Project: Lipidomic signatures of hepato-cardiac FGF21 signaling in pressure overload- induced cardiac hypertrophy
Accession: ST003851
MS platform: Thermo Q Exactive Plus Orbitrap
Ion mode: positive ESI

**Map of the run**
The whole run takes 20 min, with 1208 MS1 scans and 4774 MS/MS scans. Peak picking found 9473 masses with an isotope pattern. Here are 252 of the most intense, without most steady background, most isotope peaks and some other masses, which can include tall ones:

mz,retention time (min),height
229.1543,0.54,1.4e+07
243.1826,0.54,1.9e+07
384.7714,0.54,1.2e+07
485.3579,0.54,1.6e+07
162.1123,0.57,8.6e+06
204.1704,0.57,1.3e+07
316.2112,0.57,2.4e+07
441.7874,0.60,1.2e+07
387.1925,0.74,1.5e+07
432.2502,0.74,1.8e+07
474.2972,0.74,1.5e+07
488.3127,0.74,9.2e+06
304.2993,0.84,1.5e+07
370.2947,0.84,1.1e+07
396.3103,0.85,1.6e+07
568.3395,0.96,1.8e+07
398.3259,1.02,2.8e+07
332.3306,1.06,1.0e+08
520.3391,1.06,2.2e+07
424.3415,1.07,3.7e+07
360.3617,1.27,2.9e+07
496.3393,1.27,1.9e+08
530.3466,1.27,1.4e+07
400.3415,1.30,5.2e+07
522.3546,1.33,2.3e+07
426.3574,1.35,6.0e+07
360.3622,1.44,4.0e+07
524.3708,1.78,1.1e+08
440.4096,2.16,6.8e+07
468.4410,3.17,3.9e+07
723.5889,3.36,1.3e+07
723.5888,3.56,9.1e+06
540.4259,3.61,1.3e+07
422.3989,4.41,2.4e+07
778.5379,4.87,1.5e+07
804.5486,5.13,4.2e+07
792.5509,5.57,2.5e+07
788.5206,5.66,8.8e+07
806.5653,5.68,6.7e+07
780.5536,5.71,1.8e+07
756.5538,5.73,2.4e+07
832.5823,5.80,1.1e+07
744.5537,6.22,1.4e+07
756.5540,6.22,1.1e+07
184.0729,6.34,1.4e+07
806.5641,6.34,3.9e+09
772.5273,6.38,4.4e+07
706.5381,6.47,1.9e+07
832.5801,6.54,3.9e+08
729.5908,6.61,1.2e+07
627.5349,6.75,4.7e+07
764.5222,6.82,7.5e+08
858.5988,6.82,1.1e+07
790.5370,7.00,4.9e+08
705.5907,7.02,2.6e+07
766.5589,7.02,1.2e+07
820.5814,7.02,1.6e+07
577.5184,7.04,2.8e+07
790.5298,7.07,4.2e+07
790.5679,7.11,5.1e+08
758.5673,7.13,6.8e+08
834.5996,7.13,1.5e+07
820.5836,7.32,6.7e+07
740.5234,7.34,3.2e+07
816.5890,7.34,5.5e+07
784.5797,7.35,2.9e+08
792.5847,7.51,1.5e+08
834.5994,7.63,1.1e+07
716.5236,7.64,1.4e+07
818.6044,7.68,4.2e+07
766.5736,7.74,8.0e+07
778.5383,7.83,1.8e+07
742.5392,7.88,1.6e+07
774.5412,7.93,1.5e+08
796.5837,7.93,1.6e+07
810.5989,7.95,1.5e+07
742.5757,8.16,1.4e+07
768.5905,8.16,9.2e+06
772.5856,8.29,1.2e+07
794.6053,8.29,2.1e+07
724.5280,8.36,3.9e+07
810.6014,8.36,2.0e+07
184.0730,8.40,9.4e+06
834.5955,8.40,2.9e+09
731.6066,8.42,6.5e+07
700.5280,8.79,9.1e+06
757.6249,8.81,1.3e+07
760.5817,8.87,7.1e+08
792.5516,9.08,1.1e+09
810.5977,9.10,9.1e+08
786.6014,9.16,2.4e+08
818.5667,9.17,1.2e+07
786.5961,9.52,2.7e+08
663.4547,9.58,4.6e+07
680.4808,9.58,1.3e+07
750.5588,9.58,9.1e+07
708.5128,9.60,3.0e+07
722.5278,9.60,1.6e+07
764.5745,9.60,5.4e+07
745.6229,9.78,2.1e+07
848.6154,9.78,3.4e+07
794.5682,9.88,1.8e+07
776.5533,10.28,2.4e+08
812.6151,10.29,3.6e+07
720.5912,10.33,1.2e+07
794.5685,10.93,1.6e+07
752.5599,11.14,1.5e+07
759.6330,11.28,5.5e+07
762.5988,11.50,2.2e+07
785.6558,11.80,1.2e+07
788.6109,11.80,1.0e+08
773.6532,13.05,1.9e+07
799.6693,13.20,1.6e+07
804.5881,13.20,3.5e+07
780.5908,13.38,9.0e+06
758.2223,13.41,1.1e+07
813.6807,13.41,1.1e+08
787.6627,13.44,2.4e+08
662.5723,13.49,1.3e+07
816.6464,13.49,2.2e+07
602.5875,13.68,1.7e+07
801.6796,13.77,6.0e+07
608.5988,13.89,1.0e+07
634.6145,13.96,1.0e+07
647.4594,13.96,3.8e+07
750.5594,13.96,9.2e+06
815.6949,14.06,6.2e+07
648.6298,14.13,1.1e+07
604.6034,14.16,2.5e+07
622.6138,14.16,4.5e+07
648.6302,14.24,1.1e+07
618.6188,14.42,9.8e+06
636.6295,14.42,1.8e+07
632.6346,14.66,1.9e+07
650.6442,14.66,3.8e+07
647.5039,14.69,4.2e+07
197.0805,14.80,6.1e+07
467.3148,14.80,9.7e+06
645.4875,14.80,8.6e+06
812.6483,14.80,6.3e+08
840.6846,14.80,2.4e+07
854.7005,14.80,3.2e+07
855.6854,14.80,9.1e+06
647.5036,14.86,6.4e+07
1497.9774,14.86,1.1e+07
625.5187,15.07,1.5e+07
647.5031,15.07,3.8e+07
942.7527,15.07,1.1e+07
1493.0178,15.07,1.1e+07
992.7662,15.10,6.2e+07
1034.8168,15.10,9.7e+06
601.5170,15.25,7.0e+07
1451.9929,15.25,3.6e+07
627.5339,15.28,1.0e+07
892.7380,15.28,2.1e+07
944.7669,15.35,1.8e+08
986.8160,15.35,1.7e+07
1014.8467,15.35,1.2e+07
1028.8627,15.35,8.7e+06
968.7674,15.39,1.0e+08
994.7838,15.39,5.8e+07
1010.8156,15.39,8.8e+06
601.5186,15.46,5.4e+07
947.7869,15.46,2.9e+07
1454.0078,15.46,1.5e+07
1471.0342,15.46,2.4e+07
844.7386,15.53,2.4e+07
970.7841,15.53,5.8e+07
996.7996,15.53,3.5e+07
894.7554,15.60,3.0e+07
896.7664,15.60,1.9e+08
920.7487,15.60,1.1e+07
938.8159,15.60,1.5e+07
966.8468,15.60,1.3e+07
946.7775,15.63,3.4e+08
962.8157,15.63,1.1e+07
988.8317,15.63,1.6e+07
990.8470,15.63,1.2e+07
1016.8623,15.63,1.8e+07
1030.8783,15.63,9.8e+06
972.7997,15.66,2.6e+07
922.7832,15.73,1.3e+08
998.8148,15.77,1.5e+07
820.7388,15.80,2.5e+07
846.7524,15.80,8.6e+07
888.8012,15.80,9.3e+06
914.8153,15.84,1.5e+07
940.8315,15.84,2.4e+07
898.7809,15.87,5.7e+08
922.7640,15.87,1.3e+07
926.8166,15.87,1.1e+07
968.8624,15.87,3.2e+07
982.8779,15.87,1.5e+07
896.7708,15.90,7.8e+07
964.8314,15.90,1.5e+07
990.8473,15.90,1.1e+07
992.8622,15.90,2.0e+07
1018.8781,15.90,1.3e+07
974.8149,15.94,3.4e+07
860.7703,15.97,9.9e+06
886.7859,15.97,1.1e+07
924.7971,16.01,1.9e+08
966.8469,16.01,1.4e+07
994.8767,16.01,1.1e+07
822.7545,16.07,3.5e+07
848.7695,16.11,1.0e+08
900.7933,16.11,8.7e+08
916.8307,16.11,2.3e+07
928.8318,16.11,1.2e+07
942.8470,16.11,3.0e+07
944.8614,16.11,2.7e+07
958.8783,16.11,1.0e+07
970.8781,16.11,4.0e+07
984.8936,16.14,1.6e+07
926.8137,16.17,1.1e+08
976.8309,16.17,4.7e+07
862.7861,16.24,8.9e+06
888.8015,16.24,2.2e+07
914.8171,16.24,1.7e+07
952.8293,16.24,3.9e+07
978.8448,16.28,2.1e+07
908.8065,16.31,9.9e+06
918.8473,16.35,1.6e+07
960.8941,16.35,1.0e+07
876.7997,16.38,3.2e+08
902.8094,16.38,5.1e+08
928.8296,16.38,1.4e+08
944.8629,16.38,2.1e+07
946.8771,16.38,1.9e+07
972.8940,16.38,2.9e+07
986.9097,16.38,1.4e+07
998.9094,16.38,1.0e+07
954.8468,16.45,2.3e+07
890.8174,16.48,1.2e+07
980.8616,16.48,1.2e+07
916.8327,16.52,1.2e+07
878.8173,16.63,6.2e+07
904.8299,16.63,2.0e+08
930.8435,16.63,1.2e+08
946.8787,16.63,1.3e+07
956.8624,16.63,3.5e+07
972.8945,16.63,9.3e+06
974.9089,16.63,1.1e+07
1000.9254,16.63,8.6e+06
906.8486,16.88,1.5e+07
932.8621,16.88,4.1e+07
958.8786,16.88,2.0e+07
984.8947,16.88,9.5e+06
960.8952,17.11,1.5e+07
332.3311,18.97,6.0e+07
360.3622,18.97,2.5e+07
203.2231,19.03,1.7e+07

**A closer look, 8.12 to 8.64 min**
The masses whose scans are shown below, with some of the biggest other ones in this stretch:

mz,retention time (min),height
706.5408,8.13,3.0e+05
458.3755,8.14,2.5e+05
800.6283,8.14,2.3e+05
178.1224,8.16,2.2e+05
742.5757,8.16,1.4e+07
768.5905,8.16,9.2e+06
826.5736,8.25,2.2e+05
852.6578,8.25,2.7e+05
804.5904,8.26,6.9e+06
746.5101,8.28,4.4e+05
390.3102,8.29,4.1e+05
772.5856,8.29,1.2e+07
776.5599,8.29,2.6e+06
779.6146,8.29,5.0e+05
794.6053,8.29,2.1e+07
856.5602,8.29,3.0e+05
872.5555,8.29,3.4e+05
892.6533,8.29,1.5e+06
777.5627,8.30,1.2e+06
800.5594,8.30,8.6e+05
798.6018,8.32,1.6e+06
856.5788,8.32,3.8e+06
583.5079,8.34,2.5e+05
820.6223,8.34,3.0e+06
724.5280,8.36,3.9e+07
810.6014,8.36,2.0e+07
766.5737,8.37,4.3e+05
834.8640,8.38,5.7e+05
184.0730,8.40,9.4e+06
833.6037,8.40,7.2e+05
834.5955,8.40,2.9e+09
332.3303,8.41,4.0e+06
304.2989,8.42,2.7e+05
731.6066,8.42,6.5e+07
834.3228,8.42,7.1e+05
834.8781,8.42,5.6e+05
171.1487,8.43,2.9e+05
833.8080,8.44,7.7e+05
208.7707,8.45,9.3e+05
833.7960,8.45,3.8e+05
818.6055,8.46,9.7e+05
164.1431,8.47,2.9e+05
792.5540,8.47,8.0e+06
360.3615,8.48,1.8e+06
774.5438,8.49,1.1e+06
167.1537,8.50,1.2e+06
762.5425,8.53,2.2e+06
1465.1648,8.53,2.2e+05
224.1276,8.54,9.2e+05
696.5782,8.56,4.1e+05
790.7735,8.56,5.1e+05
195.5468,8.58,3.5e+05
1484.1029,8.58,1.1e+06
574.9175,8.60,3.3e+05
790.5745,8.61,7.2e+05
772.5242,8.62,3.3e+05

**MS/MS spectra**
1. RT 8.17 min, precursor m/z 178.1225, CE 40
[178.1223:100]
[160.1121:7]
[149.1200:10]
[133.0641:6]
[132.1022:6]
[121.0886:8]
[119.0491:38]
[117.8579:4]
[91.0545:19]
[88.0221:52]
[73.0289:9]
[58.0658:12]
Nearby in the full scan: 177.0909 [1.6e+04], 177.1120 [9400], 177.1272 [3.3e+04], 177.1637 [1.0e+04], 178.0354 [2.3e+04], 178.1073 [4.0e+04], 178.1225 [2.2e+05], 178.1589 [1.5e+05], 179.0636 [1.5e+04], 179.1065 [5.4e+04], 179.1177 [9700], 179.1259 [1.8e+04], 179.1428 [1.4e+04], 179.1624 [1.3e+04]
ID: Ion formula C11H16NO+; adduct and structure open. The spectrum may be mixed.
Possible structures for C11H16NO [M]+ (probability):
  0.29 trimethyl(phenacyl)azanium, C[N+](C)(C)CC(=O)c1ccccc1
  0.06 trimethyl-(2-oxo-1-phenylethyl)azanium, C[N+](C)(C)C(C=O)c1ccccc1
  0.05 (4-formylphenyl)methyl-trimethylazanium, C[N+](C)(C)Cc1ccc(C=O)cc1
  0.60 none of these
Assigned peaks:
  178.1223 C11H16NO+ (precursor)
  160.1121 C11H14N+ (loss of H2O)
  149.1200 C10H15N+•
  121.0886 C8H11N+•
  119.0491 C8H7O+ (loss of C3H9N)
  91.0545 C7H7+ (loss of C4H9NO)
  58.0658 C3H8N+

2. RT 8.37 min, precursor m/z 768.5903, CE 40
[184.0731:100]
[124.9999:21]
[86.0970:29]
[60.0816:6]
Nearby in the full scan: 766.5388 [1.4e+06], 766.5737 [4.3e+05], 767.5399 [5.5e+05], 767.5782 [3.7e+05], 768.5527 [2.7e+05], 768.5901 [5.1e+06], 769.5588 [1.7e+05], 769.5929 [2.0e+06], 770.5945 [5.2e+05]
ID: ether phosphatidylcholine; PC O-36:4; C44H82NO7P; [M+H]+.
Assigned peaks:
  184.0731 C5H15NO4P+
  124.9999 C2H6O4P+
  86.0970 C5H12N+
  60.0816 C3H10N+

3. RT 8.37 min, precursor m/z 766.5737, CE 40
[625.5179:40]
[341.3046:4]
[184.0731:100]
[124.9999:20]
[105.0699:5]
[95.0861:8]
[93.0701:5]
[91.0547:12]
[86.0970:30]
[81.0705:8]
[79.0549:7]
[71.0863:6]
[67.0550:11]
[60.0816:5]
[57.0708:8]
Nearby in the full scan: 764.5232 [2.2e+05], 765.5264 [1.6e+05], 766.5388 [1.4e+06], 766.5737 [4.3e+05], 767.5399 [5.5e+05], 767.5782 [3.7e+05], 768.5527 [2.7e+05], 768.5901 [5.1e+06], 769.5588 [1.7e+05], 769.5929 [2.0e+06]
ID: Ion formula C44H81NO7P+; adduct and structure open. Likely class: Glycerophospholipids.
Assigned peaks:
  341.3046 C21H41O3+
  184.0731 C5H15NO4P+
  124.9999 C2H6O4P+
  105.0699 C8H9+
  95.0861 C7H11+
  93.0701 C7H9+
  91.0547 C7H7+
  86.0970 C5H12N+
  81.0705 C6H9+
  79.0549 C6H7+
  71.0863 C5H11+
  67.0550 C5H7+
  60.0816 C3H10N+
  57.0708 C4H9+

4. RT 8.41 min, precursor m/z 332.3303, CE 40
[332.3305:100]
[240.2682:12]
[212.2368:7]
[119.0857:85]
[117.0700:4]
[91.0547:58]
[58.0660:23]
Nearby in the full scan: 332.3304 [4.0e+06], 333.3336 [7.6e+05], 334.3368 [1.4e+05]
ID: Ion formula probably C23H42N+.
Assigned peaks:
  332.3305 C23H42N+ (precursor)
  240.2682 C16H34N+ (loss of C7H8)
  212.2368 C14H30N+
  119.0857 C9H11+
  117.0700 C9H9+
  91.0547 C7H7+
  58.0660 C3H8N+

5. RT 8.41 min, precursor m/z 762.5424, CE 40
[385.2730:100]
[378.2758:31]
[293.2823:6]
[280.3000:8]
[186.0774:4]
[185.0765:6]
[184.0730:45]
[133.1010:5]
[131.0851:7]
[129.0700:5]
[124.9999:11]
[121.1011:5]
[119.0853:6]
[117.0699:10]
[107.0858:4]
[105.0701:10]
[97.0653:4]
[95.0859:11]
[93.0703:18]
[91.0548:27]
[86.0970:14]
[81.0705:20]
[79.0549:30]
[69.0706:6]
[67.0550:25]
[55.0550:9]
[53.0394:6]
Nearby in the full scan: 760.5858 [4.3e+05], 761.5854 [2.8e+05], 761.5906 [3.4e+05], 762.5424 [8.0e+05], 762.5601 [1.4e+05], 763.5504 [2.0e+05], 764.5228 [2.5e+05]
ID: Ion formula C44H77NO7P+; adduct and structure open. Likely class: Glycerophospholipids.
Assigned peaks:
  378.2758 C19H41NO4P+
  280.3000 C19H38N+
  184.0730 C5H15NO4P+
  133.1010 C10H13+
  131.0851 C10H11+
  129.0700 C10H9+
  124.9999 C2H6O4P+
  121.1011 C9H13+
  119.0853 C9H11+
  117.0699 C9H9+
  107.0858 C8H11+
  105.0701 C8H9+
  97.0653 C6H9O+
  95.0859 C7H11+
  93.0703 C7H9+
  91.0548 C7H7+
  86.0970 C5H12N+
  81.0705 C6H9+
  79.0549 C6H7+
  69.0706 C5H9+
  67.0550 C5H7+
  55.0550 C4H7+
  53.0394 C4H5+

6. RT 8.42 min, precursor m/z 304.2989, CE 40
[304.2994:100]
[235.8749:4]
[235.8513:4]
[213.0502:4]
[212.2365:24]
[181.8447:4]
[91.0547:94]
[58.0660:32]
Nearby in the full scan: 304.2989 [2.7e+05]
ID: [M]+ of C21H38N: Benzododecinium, CCCCCCCCCCCC[N+](C)(C)Cc1ccccc1, or an isomer much like it. Likely class: Benzene and substituted derivatives.
Assigned peaks:
  304.2994 C21H38N+ (precursor)
  91.0547 C7H7+
  58.0660 C3H8N+

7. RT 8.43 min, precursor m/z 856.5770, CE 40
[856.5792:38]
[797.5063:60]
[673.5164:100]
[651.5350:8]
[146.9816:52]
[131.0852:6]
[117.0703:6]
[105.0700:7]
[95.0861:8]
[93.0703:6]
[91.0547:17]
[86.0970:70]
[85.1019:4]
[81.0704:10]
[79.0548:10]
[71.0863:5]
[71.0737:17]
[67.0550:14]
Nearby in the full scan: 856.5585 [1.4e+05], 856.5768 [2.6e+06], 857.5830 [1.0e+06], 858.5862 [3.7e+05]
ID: Ion C48H84NNaO8P+, likely [M+Na]+ of C48H84NO8P; structure open. Likely class: Glycerophospholipids.
Assigned peaks:
  856.5792 C48H84NNaO8P+ (precursor)
  146.9816 C2H5NaO4P+
  131.0852 C10H11+
  117.0703 C9H9+
  105.0700 C8H9+
  95.0861 C7H11+
  93.0703 C7H9+
  91.0547 C7H7+
  86.0970 C5H12N+
  85.1019 C6H13+
  81.0704 C6H9+
  79.0548 C6H7+
  71.0863 C5H11+
  67.0550 C5H7+

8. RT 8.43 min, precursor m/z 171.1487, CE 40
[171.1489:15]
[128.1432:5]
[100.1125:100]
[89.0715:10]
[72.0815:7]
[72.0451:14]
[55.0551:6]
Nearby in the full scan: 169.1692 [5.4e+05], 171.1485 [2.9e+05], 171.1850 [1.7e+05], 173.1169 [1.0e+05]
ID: Ion C9H19N2O+, likely [M+H]+ of C9H18N2O; structure open.
Possible structures for C9H18N2O [M+H]+ (probability):
  0.04 3-amino-N-cyclohexylpropanamide, NCCC(=O)NC1CCCCC1
  0.04 1-Cyclohexyl-3-ethylurea, CCNC(=O)NC1CCCCC1
  0.03 2-amino-N-cyclohexylpropanamide, CC(N)C(=O)NC1CCCCC1
  0.89 none of these
Assigned peaks:
  171.1489 C9H19N2O+ (precursor)
  128.1432 C8H18N+ (loss of HNCO)
  100.1125 C6H14N+ (loss of C3H5NO)
  89.0715 C3H9N2O+ (loss of C6H10)
  72.0815 C4H10N+ (loss of C5H9NO)
  72.0451 C3H6NO+ (loss of C6H13N)
  55.0551 C4H7+

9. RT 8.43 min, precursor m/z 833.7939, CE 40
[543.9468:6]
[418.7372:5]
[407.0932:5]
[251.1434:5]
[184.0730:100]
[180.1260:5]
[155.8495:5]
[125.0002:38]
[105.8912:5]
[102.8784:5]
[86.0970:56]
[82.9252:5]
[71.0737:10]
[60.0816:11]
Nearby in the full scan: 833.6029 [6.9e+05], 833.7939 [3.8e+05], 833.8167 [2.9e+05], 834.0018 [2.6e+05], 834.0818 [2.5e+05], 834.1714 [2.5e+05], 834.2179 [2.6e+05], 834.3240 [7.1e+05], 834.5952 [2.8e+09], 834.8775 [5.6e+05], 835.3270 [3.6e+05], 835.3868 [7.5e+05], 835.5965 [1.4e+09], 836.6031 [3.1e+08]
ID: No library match. Formula: undetermined. Fragments with one fitting formula: 86.0970 C5H12N+, 60.0816 C3H10N+. The spectrum may be mixed.

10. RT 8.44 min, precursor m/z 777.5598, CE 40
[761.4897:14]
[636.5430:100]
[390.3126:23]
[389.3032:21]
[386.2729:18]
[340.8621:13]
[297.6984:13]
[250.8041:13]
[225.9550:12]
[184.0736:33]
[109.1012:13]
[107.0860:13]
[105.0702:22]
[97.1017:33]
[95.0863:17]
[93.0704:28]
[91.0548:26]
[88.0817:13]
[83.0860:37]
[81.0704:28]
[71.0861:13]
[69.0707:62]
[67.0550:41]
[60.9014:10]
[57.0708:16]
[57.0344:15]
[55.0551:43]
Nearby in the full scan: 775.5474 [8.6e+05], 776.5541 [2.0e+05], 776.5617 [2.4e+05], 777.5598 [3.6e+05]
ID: Ion formula probably C45H79NO7P+. What was isolated is the M+1 isotope of that ion.

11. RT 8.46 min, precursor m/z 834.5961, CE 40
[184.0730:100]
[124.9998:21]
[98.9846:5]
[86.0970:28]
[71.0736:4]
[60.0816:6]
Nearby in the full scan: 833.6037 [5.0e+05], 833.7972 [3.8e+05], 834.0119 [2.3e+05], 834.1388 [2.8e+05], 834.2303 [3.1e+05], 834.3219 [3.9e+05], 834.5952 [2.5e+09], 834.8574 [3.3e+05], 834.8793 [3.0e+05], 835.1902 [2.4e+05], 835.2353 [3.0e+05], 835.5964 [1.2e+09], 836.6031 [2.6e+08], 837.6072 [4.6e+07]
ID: Elutes with scan 7, and together they fit one molecule, C48H84NO8P, as [M+Na]+ there and [M+H]+ here. phosphatidylcholine; PC 40:6; C48H84NO8P; [M+H]+. Sum composition; the individual chains are not resolved.
Assigned peaks:
  184.0730 C5H15NO4P+
  124.9998 C2H6O4P+
  98.9846 H4O4P+
  86.0970 C5H12N+
  60.0816 C3H10N+

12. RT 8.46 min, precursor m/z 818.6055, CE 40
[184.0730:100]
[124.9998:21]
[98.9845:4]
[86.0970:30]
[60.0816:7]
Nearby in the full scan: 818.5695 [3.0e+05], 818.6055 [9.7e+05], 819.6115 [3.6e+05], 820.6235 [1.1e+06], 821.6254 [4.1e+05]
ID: ether phosphatidylcholine; PC O-40:7; C48H84NO7P; [M+H]+. Only the total of carbons and double bonds is known.
Assigned peaks:
  184.0730 C5H15NO4P+
  124.9998 C2H6O4P+
  98.9845 H4O4P+
  86.0970 C5H12N+
  60.0816 C3H10N+

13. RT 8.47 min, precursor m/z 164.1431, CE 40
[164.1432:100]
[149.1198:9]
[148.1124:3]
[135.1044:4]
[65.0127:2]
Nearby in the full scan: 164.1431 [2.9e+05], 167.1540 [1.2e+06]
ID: Ion formula C11H18N+; adduct and structure open.
Assigned peaks:
  164.1432 C11H18N+ (precursor)
  149.1198 C10H15N+•
  148.1124 C10H14N+ (loss of CH4)
  135.1044 C9H13N+•

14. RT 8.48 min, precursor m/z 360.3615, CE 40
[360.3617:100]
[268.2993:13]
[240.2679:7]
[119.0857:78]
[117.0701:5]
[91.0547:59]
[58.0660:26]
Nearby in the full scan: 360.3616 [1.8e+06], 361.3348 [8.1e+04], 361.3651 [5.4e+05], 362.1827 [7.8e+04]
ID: Ion formula C25H46N+; adduct and structure open. Likely class: Benzene and substituted derivatives.
Assigned peaks:
  360.3617 C25H46N+ (precursor)
  268.2993 C18H38N+ (loss of C7H8)
  119.0857 C9H11+
  117.0701 C9H9+
  91.0547 C7H7+
  58.0660 C3H8N+

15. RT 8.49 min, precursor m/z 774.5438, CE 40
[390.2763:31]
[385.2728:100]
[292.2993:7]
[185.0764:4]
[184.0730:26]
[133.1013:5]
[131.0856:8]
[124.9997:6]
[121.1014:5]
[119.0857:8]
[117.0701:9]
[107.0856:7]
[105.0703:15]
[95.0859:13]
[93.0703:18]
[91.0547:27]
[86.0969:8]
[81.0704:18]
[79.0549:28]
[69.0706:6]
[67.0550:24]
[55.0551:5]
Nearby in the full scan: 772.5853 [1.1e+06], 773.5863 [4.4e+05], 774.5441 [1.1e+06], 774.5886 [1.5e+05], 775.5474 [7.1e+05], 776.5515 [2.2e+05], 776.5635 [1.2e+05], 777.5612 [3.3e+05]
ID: Ion formula C45H77NO7P+; adduct and structure open. Likely class: Glycerophospholipids.
Assigned peaks:
  390.2763 C20H41NO4P+
  292.2993 C20H38N+
  184.0730 C5H15NO4P+
  133.1013 C10H13+
  131.0856 C10H11+
  124.9997 C2H6O4P+
  121.1014 C9H13+
  119.0857 C9H11+
  117.0701 C9H9+
  107.0856 C8H11+
  105.0703 C8H9+
  95.0859 C7H11+
  93.0703 C7H9+
  91.0547 C7H7+
  86.0969 C5H12N+
  81.0704 C6H9+
  79.0549 C6H7+
  69.0706 C5H9+
  67.0550 C5H7+
  55.0551 C4H7+

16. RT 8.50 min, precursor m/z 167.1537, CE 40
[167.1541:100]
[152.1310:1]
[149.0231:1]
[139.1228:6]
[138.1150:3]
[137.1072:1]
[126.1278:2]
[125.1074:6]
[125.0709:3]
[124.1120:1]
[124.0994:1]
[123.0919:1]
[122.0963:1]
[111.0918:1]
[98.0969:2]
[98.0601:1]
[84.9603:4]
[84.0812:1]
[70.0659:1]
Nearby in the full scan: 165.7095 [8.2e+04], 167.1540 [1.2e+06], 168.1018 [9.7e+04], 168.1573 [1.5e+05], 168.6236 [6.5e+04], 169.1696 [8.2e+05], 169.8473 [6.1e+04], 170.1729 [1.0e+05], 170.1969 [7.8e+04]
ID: Ion formula C10H19N2+; adduct and structure open.
Assigned peaks:
  167.1541 C10H19N2+ (precursor)
  139.1228 C8H15N2+ (loss of C2H4)
  137.1072 C8H13N2+ (loss of C2H6)
  126.1278 C8H16N+ (loss of C2H3N)
  125.1074 C7H13N2+ (loss of C3H6)
  124.1120 C8H14N+ (loss of C2H5N)
  123.0919 C7H11N2+ (loss of C3H8)
  122.0963 C8H12N+ (loss of C2H7N)
  111.0918 C6H11N2+ (loss of C4H8)
  98.0969 C6H12N+ (loss of C4H7N)
  84.0812 C5H10N+ (loss of C5H9N)
  70.0659 C4H8N+ (loss of C6H11N)

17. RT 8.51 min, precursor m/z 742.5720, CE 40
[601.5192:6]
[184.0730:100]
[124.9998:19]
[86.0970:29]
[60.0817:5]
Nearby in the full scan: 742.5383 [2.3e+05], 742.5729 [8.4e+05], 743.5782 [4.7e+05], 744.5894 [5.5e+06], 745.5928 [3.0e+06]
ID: [M+H]+ of PC O-34:3, C42H80NO7P (rule-based lipid annotation). Sum composition; the individual chains are not resolved.
Assigned peaks:
  601.5192 C39H69O4+
  184.0730 C5H15NO4P+
  124.9998 C2H6O4P+
  86.0970 C5H12N+
  60.0817 C3H10N+

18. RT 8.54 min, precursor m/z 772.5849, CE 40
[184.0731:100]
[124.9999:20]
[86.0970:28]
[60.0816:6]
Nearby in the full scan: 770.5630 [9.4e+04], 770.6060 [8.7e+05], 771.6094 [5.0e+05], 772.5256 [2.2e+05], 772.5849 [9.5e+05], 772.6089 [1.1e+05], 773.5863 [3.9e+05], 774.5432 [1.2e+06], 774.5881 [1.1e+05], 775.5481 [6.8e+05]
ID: Ion formula C43H83NO8P+; adduct and structure open. Likely class: Glycerophospholipids.
Assigned peaks:
  184.0731 C5H15NO4P+
  124.9999 C2H6O4P+
  86.0970 C5H12N+
  60.0816 C3H10N+

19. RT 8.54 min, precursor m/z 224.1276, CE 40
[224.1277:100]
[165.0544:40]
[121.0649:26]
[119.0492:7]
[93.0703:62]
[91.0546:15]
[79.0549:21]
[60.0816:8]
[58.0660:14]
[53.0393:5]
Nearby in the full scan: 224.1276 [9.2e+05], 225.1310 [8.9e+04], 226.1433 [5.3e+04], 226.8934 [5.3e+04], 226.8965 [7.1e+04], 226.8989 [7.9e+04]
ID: Ion formula C12H18NO3+; adduct and structure open.
Possible structures for C12H18NO3 [M]+ (probability):
  0.10 tyrosine betaine, C[N+](C)(C)C(Cc1ccc(O)cc1)C(=O)O
  0.05 C[N+](C)(C)CC(OC(=O)O)c1ccccc1 (in silico)
  0.85 none of these
Assigned peaks:
  224.1277 C12H18NO3+ (precursor)
  165.0544 C9H9O3+ (loss of C3H9N)
  121.0649 C8H9O+
  119.0492 C8H7O+
  93.0703 C7H9+
  91.0546 C7H7+
  79.0549 C6H7+
  60.0816 C3H10N+
  58.0660 C3H8N+
  53.0393 C4H5+

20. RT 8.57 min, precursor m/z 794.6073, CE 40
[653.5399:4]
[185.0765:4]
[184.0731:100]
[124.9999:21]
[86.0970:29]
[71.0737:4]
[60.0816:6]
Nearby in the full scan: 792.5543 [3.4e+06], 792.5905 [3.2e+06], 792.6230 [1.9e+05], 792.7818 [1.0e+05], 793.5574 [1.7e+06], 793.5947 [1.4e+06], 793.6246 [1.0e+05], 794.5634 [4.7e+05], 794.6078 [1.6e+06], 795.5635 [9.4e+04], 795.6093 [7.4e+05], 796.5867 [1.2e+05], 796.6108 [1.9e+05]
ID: [M+H]+ of PC O-38:5, C46H84NO7P (rule-based lipid annotation). Sum composition; the individual chains are not resolved.
Assigned peaks:
  184.0731 C5H15NO4P+
  124.9999 C2H6O4P+
  86.0970 C5H12N+
  60.0816 C3H10N+

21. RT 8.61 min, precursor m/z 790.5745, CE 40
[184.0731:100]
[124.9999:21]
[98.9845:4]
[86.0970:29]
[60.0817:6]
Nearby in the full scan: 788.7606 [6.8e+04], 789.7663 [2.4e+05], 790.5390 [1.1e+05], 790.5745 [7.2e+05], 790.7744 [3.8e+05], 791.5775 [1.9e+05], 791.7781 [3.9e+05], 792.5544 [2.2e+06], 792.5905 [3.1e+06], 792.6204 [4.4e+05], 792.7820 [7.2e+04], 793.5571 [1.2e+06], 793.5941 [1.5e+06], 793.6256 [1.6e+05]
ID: Lipid PC O-38:7 (C46H80NO7P, [M+H]+); chains and positions are not fixed.
Assigned peaks:
  184.0731 C5H15NO4P+
  124.9999 C2H6O4P+
  98.9845 H4O4P+
  86.0970 C5H12N+
  60.0817 C3H10N+

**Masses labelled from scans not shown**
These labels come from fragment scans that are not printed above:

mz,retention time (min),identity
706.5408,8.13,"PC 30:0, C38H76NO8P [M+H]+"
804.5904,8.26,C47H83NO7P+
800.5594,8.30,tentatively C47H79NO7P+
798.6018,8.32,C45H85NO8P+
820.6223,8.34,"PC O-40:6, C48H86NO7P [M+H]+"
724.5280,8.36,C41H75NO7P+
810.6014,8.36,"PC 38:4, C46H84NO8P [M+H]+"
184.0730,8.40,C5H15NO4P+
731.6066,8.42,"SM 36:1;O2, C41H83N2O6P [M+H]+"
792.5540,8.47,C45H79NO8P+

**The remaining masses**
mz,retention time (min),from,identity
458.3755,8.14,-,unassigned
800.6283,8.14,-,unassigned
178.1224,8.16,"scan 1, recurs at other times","C11H16NO+ (the spectrum may be mixed) (perhaps background, or a peak's tail)"
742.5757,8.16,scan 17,"PC O-34:3, C42H80NO7P [M+H]+"
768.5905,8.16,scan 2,"PC O-36:4, C44H82NO7P [M+H]+"
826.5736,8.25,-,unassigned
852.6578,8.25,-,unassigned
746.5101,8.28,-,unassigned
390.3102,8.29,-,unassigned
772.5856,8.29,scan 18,C43H83NO8P+
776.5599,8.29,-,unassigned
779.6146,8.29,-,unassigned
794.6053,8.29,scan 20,"PC O-38:5, C46H84NO7P [M+H]+"
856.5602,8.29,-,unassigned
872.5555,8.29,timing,probably [M+K]+ of the molecule that gives 856.5788 (C48H84NO8P)
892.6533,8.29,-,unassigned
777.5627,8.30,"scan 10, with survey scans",probably an isotope peak of 776.5599
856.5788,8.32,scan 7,probably C48H84NO8P [M+Na]+
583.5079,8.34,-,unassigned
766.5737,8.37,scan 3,C44H81NO7P+
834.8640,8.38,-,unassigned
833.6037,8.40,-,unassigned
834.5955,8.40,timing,probably [M+H]+ of the molecule that gives 856.5788 (C48H84NO8P)
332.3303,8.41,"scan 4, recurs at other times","tentatively C23H42N+ (perhaps background, or a peak's tail)"
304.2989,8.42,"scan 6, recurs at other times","Benzododecinium or an isomer, C21H38N [M]+, usually a lab contaminant (perhaps background, or a peak's tail)"
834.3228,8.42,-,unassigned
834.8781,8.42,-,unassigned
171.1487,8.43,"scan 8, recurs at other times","probably C9H18N2O [M+H]+ (perhaps background, or a peak's tail)"
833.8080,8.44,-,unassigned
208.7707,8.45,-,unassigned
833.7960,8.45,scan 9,unassigned
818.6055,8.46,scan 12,"PC O-40:7, C48H84NO7P [M+H]+"
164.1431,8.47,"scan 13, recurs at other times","C11H18N+ (perhaps background, or a peak's tail)"
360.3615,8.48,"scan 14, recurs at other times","C25H46N+ (perhaps background, or a peak's tail)"
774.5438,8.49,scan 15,C45H77NO7P+
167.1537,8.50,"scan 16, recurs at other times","C10H19N2+ (perhaps background, or a peak's tail)"
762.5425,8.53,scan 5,C44H77NO7P+
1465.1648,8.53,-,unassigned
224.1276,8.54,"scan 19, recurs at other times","C12H18NO3+ (perhaps background, or a peak's tail)"
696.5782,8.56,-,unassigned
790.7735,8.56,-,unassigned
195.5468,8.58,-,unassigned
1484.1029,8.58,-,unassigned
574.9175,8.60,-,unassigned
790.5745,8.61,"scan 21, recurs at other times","PC O-38:7, C46H80NO7P [M+H]+ (perhaps background, or a peak's tail)"
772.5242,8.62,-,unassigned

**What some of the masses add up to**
- At 8.32 min, 3 masses probably come from one molecule, C48H84NO8P: 856.5788 [M+Na]+, 834.5955 [M+H]+ and 872.5555 [M+K]+.